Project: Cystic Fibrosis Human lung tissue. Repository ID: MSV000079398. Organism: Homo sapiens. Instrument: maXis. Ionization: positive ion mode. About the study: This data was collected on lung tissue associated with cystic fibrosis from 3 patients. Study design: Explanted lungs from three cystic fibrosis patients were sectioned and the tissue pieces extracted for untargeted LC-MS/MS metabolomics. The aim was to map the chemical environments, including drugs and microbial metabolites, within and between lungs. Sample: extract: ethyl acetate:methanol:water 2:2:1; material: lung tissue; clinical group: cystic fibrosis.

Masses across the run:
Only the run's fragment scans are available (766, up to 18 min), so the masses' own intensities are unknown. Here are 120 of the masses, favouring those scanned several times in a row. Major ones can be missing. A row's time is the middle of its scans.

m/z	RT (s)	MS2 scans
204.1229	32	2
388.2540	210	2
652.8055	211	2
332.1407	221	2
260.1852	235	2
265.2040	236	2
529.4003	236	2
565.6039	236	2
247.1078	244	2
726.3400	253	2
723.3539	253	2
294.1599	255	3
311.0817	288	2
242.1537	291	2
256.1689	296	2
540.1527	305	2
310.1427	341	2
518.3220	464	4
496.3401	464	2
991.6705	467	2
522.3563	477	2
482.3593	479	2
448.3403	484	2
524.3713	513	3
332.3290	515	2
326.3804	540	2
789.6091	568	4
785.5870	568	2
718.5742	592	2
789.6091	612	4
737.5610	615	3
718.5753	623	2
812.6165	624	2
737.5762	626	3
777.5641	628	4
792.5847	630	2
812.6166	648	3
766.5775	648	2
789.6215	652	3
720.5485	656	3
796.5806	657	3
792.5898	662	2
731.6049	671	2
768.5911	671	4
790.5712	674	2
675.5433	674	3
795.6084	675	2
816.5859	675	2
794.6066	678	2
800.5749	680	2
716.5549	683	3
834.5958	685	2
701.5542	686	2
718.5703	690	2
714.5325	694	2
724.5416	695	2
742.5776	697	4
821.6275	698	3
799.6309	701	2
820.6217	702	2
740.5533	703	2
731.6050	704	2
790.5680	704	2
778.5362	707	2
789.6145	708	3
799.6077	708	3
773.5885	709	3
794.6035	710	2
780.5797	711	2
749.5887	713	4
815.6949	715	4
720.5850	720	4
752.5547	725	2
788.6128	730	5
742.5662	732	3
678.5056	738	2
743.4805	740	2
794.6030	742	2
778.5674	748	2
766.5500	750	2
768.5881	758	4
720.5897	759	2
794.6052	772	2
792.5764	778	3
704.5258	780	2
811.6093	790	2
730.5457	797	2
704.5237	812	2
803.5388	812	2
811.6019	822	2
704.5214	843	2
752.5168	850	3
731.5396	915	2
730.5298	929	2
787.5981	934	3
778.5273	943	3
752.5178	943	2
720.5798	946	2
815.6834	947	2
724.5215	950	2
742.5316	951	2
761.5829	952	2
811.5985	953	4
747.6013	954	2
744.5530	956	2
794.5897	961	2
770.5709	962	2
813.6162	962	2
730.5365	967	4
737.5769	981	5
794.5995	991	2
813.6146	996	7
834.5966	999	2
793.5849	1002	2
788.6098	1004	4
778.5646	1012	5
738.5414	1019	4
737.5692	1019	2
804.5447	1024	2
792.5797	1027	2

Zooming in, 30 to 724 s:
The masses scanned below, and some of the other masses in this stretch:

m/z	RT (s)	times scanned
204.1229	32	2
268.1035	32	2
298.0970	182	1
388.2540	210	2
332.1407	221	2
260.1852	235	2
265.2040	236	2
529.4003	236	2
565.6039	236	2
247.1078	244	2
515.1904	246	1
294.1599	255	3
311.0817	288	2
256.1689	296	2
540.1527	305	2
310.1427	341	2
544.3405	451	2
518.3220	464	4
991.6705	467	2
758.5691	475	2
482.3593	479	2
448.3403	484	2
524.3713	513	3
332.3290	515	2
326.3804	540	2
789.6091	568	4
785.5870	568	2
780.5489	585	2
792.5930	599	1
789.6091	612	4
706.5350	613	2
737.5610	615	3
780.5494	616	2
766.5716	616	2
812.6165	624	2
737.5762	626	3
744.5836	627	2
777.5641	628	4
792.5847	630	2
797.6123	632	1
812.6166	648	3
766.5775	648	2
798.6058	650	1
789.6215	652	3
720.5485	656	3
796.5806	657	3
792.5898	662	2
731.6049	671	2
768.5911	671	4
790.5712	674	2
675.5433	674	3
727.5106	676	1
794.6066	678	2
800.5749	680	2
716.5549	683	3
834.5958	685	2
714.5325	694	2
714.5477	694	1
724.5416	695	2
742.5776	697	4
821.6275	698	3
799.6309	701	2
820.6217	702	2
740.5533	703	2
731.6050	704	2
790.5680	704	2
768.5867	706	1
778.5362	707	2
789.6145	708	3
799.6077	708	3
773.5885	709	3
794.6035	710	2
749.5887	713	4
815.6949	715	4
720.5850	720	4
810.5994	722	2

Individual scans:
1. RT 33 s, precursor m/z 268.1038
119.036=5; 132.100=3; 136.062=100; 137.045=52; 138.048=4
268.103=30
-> Likely Adenosine, Nc1ncnc2c1ncn2C1OC(CO)C(O)C1O (C10H13N5O4, [M+H]+). Likely class: Purine nucleosides.
Assigned peaks:
  268.103 C10H14N5O4+ precursor
  137.045 C5H5N4O+ (loss of C5H9NO3)
  136.062 C5H6N5+ protonated adenine
  119.036 C5H3N4+ (loss of C5H11NO4)
Candidates for C10H13N5O4 [M+H]+, with the chance of each:
  Adenosine, Nc1ncnc2c1ncn2C1OC(CO)C(O)C1O (0.83)
  none of these (0.17)

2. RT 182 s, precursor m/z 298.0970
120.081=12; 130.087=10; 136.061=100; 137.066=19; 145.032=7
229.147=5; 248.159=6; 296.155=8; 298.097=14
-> Likely 5'-methylthioadenosine, CSCC1OC(n2cnc3c(N)ncnc32)C(O)C1O or a close isomer (C11H15N5O3S, [M+H]+).
Assigned peaks:
  298.097 C11H16N5O3S+ precursor
  145.032 C6H9O2S+ (loss of C5H7N5O)
  136.061 C5H6N5+ (loss of C6H10O3S)
  130.087 C6H12NO2+ (loss of C5H4N4OS)
  120.081 C8H10N+ (loss of C3H6N4O3S)
Candidates for C11H15N5O3S [M+H]+, with the chance of each:
  5'-methylthioadenosine, CSCC1OC(n2cnc3c(N)ncnc32)C(O)C1O (0.37)
  none of these (0.63)

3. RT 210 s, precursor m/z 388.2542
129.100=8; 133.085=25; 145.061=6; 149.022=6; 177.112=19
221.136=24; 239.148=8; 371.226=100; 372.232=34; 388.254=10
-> Likely Octaethylene glycol, OCCOCCOCCOCCOCCOCCOCCOCCO (C16H34O9, [M+NH4]+). Likely class: Organooxygen compounds.
Assigned peaks:
  388.254 C16H38NO9+ precursor
  371.226 C16H35O9+ (loss of NH3)
  239.148 C10H23O6+ (loss of C6H15NO3)
  177.112 C8H17O4+
  149.022 C8H5O3+
  133.085 C6H13O3+
Candidates for C16H34O9 [M+NH4]+, with the chance of each:
  Octaethylene glycol, OCCOCCOCCOCCOCCOCCOCCOCCO (0.87)
  none of these (0.13)

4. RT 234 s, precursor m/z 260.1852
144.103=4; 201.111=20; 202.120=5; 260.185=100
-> Best ion formula, uncertain: C13H26NO4+.
Assigned peaks:
  260.185 C13H26NO4+ precursor
  201.111 C10H17O4+ (loss of C3H9N)
  144.103 C7H14NO2+ (loss of C6H12O2)

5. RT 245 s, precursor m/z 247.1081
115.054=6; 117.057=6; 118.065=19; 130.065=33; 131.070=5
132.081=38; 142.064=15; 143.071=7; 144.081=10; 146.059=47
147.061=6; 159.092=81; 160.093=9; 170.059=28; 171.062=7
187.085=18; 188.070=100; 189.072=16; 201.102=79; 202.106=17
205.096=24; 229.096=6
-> N-Acetyltryptophan, C13H14N2O3, [M+H]+, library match (level 2). SMILES CC(=O)NC(Cc1c[nH]c2ccccc12)C(=O)O.
Assigned peaks:
  229.096 C13H13N2O2+ (loss of H2O)
  205.096 C11H13N2O2+ (loss of C2H2O)
  201.102 C12H13N2O+ (loss of CH2O2)
  188.070 C11H10NO2+ (loss of C2H5NO)
  187.085 C11H11N2O+ (loss of C2H4O2)
  170.059 C11H8NO+ (loss of C2H7NO2)
  159.092 C10H11N2+ tryptophan immonium
  146.059 C9H8NO+ (loss of C4H7NO2)
  144.081 C10H10N+ (loss of C3H5NO3)
  143.071 C7H11O3+ (loss of C6H4N2)
  142.064 C10H8N+ (loss of C3H7NO3)
  132.081 C9H10N+ (loss of C4H5NO3)
  130.065 C9H8N+ indolylmethyl (quinolinium)
  118.065 C8H8N+ (loss of C5H7NO3)
  115.054 C9H7+ (loss of C4H8N2O3)

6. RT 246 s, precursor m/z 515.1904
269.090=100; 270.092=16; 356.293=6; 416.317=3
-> Appears at about the same time as scan 5, and the two masses fit one molecule, C13H14N2O3, as [M+H]+ there and [2M+Na]+ here. The ion is then C26H28N4NaO6+.

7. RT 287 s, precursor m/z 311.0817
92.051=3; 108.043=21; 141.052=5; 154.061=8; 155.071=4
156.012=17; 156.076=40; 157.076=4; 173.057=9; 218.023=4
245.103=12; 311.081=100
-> Likely Sulfadimethoxine, COc1cc(NS(=O)(=O)c2ccc(N)cc2)nc(OC)n1 (C12H14N4O4S, [M+H]+).
Assigned peaks:
  311.081 C12H15N4O4S+ precursor
  245.103 C12H13N4O2+ (loss of H2O2S)
  218.023 C6H8N3O4S+ (loss of C6H7N)
  173.057 C6H9N2O4+ (loss of C6H6N2S)
  157.076 C10H9N2+ (loss of C2H6N2O4S)
  156.076 C6H10N3O2+ (loss of C6H5NO2S)
  156.012 C6H6NO2S+ (loss of C6H9N3O2)
  155.071 C8H11O3+ (loss of C4H4N4OS)
  154.061 C6H8N3O2+ (loss of C6H7NO2S)
  92.051 C6H6N+
Candidates for C12H14N4O4S [M+H]+, with the chance of each:
  Sulfadimethoxine, COc1cc(NS(=O)(=O)c2ccc(N)cc2)nc(OC)n1 (0.78)
  sulphamoprine, COc1cc(OC)nc(NS(=O)(=O)c2ccc(N)cc2)n1 (0.09)
  Sulfadoxine, COc1ncnc(NS(=O)(=O)c2ccc(N)cc2)c1OC (0.05)
  none of these (0.08)

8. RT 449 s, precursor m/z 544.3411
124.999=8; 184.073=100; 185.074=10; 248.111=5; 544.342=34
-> A weak lead: LPC 20:4, C28H50NO7P, [M+H]+.

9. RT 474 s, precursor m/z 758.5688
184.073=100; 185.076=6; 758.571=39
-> A weak lead: PC 34:2, C42H80NO8P, [M+H]+.

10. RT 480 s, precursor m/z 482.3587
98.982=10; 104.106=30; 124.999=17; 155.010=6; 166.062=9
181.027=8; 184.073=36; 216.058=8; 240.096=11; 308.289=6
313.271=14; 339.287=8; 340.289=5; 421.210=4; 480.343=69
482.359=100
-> Likely the lipid LPC O-16:0 (C24H52NO6P, [M+H]+).
Assigned peaks:
  482.359 C24H53NO6P+ precursor
  339.287 C21H39O3+
  313.271 C19H37O3+
  166.062 C5H13NO3P+
  155.010 C3H8O5P+
  104.106 C5H14NO+

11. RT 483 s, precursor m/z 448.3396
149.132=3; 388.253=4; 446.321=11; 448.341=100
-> Best ion formula, uncertain: C27H46NO4+. A better scan would help confirm this.

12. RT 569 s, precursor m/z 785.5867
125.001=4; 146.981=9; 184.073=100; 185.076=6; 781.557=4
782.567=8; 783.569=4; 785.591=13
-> Likely the lipid PC 36:3 (C44H82NO8P, [M+H]+). The selected precursor is its M+1 isotope peak.

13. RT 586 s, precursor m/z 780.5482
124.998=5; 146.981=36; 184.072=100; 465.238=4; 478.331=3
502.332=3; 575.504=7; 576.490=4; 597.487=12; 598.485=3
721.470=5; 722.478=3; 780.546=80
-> Best ion formula, uncertain: C42H80NNaO8P+.
Assigned peaks:
  780.546 C42H80NNaO8P+ precursor
  465.238 C23H39NaO6P+
  146.981 C2H5NaO4P+

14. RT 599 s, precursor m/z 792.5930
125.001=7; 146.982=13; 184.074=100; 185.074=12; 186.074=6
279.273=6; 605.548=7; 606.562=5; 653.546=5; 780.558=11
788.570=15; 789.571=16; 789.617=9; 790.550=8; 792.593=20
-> Likely the lipid PC O-38:6 (C46H82NO7P, [M+H]+).

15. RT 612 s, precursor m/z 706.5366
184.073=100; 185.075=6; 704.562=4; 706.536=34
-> C38H77NO8P+; most likely C38H76NO8P as [M+H]+. No structure assigned.

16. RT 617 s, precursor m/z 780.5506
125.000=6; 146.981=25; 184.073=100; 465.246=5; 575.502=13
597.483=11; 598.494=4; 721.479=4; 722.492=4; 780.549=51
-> Best ion formula, uncertain: C42H80NNaO8P+.
Assigned peaks:
  780.549 C42H80NNaO8P+ precursor
  146.981 C2H5NaO4P+

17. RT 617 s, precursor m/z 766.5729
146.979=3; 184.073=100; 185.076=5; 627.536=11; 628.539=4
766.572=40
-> Best ion formula, uncertain: C44H81NO7P+. Likely class: Glycerophospholipids.
Assigned peaks:
  766.572 C44H81NO7P+ precursor
  627.536 C41H71O4+ (loss of C3H10NO3P)

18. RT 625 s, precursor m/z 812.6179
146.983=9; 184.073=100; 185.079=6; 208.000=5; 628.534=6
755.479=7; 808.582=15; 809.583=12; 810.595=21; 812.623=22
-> C46H87NO8P+; most likely C46H86NO8P as [M+H]+. No structure assigned. A better scan would help confirm this.
Assigned peaks:
  812.623 C46H87NO8P+ precursor
  628.534 C40H70NO4+
  208.000 C5H7NO6P+
  146.983 C4H4O4P+

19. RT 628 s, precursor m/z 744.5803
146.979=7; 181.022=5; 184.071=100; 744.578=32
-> Best ion formula, uncertain: C42H81NO7P+. The selected precursor is its M+2 isotope peak.

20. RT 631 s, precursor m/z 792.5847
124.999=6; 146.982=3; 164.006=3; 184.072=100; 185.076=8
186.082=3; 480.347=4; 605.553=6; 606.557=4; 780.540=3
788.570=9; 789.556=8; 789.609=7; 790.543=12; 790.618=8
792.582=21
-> C46H83NO7P+; most likely C46H82NO7P as [M+H]+. No structure assigned. A better scan would help confirm this.
Assigned peaks:
  792.582 C46H83NO7P+ precursor
  605.553 C39H73O4+ (loss of C7H10NO3P)

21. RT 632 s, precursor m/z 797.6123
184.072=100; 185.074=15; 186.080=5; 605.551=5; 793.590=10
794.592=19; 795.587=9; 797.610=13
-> Best ion formula, uncertain: C45H86N2O7P+.

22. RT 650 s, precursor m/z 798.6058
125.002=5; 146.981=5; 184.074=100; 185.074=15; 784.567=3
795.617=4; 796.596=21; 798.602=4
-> Best ion formula, uncertain: C45H85NO8P+.

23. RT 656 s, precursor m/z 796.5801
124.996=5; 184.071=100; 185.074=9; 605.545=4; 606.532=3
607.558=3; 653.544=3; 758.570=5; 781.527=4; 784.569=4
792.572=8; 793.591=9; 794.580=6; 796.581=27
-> Ion formula C45H83NO8P+; adduct and structure open.

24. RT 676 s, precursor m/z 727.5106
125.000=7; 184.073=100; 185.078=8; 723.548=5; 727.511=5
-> Likely the lipid PC 32:4 (C40H72NO8P, [M+H]+). The selected precursor is its M+1 isotope peak.

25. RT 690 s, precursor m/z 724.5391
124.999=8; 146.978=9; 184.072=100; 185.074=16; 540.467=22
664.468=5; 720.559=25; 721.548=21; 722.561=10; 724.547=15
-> Best ion formula, uncertain: C39H77N2NaO6P+. The selected precursor is its M+1 isotope peak.

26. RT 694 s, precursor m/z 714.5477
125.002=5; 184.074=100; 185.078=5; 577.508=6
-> Best ion formula, uncertain: C38H78NNaO7P+. Likely class: Glycerophospholipids. This ion alone may not settle the call.

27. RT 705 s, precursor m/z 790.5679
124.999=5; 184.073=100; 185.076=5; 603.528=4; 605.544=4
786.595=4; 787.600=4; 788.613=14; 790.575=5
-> C42H81NO10P+; most likely C42H80NO10P as [M+H]+. No structure assigned.

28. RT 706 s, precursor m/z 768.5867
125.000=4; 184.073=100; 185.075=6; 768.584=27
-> [M+H]+ of PC O-36:4, C44H82NO7P (rule-based lipid annotation). Sum composition; the individual chains are not resolved.

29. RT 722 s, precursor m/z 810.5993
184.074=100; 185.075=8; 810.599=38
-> Ion formula C44H86NNaO8P+; adduct and structure open. Likely class: Glycerophospholipids. This ion alone may not settle the call.

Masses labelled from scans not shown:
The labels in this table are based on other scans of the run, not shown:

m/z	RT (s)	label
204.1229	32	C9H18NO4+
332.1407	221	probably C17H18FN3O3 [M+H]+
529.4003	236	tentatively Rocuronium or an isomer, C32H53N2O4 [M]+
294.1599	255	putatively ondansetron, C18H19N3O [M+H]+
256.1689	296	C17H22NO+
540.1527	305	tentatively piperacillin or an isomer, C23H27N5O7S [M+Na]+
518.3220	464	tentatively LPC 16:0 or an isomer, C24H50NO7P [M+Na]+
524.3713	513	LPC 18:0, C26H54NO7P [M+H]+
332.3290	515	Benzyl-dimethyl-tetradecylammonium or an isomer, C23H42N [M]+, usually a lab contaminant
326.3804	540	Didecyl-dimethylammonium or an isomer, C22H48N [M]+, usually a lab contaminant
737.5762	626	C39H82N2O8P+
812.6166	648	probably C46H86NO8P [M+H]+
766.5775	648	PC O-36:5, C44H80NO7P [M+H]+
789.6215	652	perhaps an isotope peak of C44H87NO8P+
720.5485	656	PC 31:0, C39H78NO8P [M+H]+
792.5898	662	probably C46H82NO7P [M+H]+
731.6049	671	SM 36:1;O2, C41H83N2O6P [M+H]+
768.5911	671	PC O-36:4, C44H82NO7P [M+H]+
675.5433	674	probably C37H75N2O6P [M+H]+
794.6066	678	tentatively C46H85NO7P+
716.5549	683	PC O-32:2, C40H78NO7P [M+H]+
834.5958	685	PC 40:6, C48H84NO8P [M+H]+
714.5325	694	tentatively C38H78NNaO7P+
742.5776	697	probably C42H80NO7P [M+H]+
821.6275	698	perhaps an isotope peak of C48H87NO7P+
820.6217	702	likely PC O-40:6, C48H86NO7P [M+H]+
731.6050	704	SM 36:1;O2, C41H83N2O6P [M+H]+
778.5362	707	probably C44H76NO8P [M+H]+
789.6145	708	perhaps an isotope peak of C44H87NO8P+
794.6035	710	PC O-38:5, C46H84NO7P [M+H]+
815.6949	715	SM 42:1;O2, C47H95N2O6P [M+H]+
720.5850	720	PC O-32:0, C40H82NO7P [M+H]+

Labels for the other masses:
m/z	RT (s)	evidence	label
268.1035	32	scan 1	likely Adenosine, C10H13N5O4 [M+H]+
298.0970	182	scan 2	likely 5'-methylthioadenosine or an isomer, C11H15N5O3S [M+H]+
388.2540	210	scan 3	likely Octaethylene glycol, C16H34O9 [M+NH4]+, usually a lab contaminant
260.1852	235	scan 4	tentatively C13H26NO4+
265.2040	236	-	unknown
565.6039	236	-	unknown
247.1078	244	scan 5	putatively N-Acetyltryptophan, C13H14N2O3 [M+H]+
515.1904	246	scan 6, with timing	probably [2M+Na]+ of the molecule that gives 247.1078 (putatively N-Acetyltryptophan)
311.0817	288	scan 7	likely Sulfadimethoxine, C12H14N4O4S [M+H]+, often an added standard
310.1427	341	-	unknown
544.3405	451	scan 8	tentatively LPC 20:4, C28H50NO7P [M+H]+
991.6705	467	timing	probably [2M+H]+ of the molecule that gives 518.3220 (tentatively LPC 16:0 or an isomer)
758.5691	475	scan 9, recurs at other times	tentatively PC 34:2, C42H80NO8P [M+H]+ (perhaps background, or a peak's tail)
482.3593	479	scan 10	likely LPC O-16:0, C24H52NO6P [M+H]+
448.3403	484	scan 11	tentatively C27H46NO4+
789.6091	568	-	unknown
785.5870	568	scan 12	perhaps an isotope peak of C44H83NO8P+
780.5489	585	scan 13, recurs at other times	tentatively C42H80NNaO8P+ (perhaps background, or a peak's tail)
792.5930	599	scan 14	likely PC O-38:6, C46H82NO7P [M+H]+
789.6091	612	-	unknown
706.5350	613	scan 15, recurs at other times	probably C38H76NO8P [M+H]+ (perhaps background, or a peak's tail)
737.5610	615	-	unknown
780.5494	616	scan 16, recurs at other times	tentatively C42H80NNaO8P+ (perhaps background, or a peak's tail)
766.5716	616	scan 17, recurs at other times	tentatively C44H81NO7P+ (perhaps background, or a peak's tail)
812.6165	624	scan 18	probably C46H86NO8P [M+H]+
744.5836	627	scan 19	perhaps an isotope peak of C42H81NO7P+
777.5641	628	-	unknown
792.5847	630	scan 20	probably C46H82NO7P [M+H]+
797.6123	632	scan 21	tentatively C45H86N2O7P+
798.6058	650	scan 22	tentatively C45H85NO8P+
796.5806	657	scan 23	probably C45H83NO8P+
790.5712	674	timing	probably [M+Na]+ of the molecule that gives 768.5911 (PC O-36:4)
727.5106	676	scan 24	perhaps an isotope peak of C40H73NO8P+
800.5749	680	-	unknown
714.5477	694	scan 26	tentatively C38H78NNaO7P+
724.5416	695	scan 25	perhaps an isotope peak of C39H77N2NaO6P+
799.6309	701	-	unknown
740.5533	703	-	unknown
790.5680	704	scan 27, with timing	probably C42H80NO10P [M+H]+, though it may just be [M+Na]+ of the molecule that gives 768.5867 (PC O-36:4)
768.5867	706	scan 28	PC O-36:4, C44H82NO7P [M+H]+
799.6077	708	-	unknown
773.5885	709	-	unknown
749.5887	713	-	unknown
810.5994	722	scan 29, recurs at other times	probably C44H86NNaO8P+ (perhaps background, or a peak's tail)

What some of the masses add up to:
- At 244 s, 2 masses probably come from one molecule, putatively N-Acetyltryptophan (C13H14N2O3): 247.1078 [M+H]+ and 515.1904 [2M+Na]+.
- At 464 s, 2 masses probably come from one molecule, tentatively LPC 16:0 or an isomer (C24H50NO7P): 518.3220 [M+Na]+ and 991.6705 [2M+H]+.
- At 671 s, 2 masses probably come from one molecule, PC O-36:4 (C44H82NO7P): 768.5911 [M+H]+ and 790.5712 [M+Na]+.